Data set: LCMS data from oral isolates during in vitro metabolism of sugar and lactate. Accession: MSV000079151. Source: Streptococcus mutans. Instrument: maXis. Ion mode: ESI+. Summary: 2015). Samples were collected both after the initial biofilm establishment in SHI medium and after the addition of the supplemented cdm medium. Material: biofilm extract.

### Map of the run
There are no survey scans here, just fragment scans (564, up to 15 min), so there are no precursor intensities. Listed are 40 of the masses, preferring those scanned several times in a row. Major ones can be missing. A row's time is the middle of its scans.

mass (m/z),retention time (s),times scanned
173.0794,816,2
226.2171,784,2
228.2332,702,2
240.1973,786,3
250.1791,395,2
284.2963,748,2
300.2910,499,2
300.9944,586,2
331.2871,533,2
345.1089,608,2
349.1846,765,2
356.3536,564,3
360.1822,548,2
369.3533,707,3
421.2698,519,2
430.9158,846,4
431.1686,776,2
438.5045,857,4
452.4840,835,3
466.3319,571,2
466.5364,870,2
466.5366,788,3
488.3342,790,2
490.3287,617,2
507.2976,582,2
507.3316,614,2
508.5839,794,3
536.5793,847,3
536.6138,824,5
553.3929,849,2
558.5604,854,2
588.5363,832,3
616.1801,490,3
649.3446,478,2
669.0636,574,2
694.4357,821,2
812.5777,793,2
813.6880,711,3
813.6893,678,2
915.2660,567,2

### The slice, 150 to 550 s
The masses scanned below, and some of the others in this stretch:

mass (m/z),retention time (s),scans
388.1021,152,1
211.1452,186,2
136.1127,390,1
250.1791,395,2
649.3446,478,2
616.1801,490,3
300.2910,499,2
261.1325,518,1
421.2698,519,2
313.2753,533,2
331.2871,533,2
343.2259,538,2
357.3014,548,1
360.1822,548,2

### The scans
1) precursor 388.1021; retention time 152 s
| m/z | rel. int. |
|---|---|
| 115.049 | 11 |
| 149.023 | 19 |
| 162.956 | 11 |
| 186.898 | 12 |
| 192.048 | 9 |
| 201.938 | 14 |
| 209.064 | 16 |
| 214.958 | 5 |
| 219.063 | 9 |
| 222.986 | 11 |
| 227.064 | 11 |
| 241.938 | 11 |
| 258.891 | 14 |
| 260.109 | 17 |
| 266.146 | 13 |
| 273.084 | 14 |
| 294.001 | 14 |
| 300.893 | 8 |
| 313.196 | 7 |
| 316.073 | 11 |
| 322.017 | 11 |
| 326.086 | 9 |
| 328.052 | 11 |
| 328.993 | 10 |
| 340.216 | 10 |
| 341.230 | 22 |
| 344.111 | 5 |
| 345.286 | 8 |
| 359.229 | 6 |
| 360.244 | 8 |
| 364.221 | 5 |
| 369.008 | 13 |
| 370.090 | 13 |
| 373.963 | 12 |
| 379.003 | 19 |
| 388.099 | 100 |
Losses from the precursor: H2O to 370.090, CO2 to 344.111.

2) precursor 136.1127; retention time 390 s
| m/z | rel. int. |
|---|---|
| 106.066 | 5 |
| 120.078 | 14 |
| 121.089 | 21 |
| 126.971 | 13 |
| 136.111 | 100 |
Ion formula C9H14N+; adduct and structure open.

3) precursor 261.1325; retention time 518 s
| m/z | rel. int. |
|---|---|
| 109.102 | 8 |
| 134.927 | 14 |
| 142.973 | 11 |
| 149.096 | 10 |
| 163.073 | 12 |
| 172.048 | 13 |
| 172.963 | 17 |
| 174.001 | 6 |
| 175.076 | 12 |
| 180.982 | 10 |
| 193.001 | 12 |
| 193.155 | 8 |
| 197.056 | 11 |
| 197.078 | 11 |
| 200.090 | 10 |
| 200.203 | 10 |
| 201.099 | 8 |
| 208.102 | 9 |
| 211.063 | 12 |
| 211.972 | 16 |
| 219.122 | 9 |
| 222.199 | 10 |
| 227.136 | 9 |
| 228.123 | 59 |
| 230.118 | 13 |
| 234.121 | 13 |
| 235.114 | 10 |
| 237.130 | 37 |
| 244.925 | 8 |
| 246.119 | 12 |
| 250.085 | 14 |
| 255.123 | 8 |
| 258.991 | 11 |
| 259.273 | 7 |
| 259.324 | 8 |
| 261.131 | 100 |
Losses from the precursor: HCN to 234.121, C2H2O to 219.122. Fragments with one fitting formula: 109.102 C8H13+.

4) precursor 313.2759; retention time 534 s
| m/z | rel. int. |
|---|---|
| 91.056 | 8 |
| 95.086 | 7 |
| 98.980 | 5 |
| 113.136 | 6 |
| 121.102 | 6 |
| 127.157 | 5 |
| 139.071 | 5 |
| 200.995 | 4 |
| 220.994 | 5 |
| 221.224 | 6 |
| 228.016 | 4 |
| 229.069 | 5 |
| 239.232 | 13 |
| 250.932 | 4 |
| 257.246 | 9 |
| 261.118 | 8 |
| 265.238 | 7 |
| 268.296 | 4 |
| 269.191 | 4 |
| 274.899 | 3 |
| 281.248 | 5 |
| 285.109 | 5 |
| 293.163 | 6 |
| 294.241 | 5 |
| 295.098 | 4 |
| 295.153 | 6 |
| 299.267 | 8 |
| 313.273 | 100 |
Ion formula C19H37O3+; adduct and structure open. This ion alone may not settle the call.

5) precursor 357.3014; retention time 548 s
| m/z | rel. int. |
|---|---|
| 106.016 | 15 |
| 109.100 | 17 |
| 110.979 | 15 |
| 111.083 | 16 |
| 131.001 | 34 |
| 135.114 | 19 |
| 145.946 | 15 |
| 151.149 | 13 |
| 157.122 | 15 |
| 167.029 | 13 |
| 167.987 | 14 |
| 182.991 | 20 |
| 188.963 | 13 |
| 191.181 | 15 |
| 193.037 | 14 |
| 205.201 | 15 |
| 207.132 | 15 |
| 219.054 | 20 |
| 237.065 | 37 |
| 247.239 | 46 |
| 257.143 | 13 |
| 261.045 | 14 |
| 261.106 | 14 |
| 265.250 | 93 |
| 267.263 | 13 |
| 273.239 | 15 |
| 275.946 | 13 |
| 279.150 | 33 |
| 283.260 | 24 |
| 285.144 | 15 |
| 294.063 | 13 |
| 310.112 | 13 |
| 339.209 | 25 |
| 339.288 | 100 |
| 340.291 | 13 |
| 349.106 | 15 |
Likely formula C21H40O4 ([M+H]+, ion C21H41O4+). Much of the strong signal is not assigned to this ion.

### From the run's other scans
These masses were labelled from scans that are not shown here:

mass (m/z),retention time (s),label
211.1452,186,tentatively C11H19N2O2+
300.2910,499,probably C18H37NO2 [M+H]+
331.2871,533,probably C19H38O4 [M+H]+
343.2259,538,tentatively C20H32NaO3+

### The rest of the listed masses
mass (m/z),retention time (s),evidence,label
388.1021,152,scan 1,no label
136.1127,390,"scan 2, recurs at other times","probably C9H14N+ (perhaps background, or a peak's tail)"
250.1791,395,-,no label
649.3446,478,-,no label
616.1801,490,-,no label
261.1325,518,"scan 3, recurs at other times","no label (perhaps background, or a peak's tail)"
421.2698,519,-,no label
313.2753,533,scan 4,probably C19H37O3+
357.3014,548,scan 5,probably C21H40O4 [M+H]+ (the spectrum may be mixed)
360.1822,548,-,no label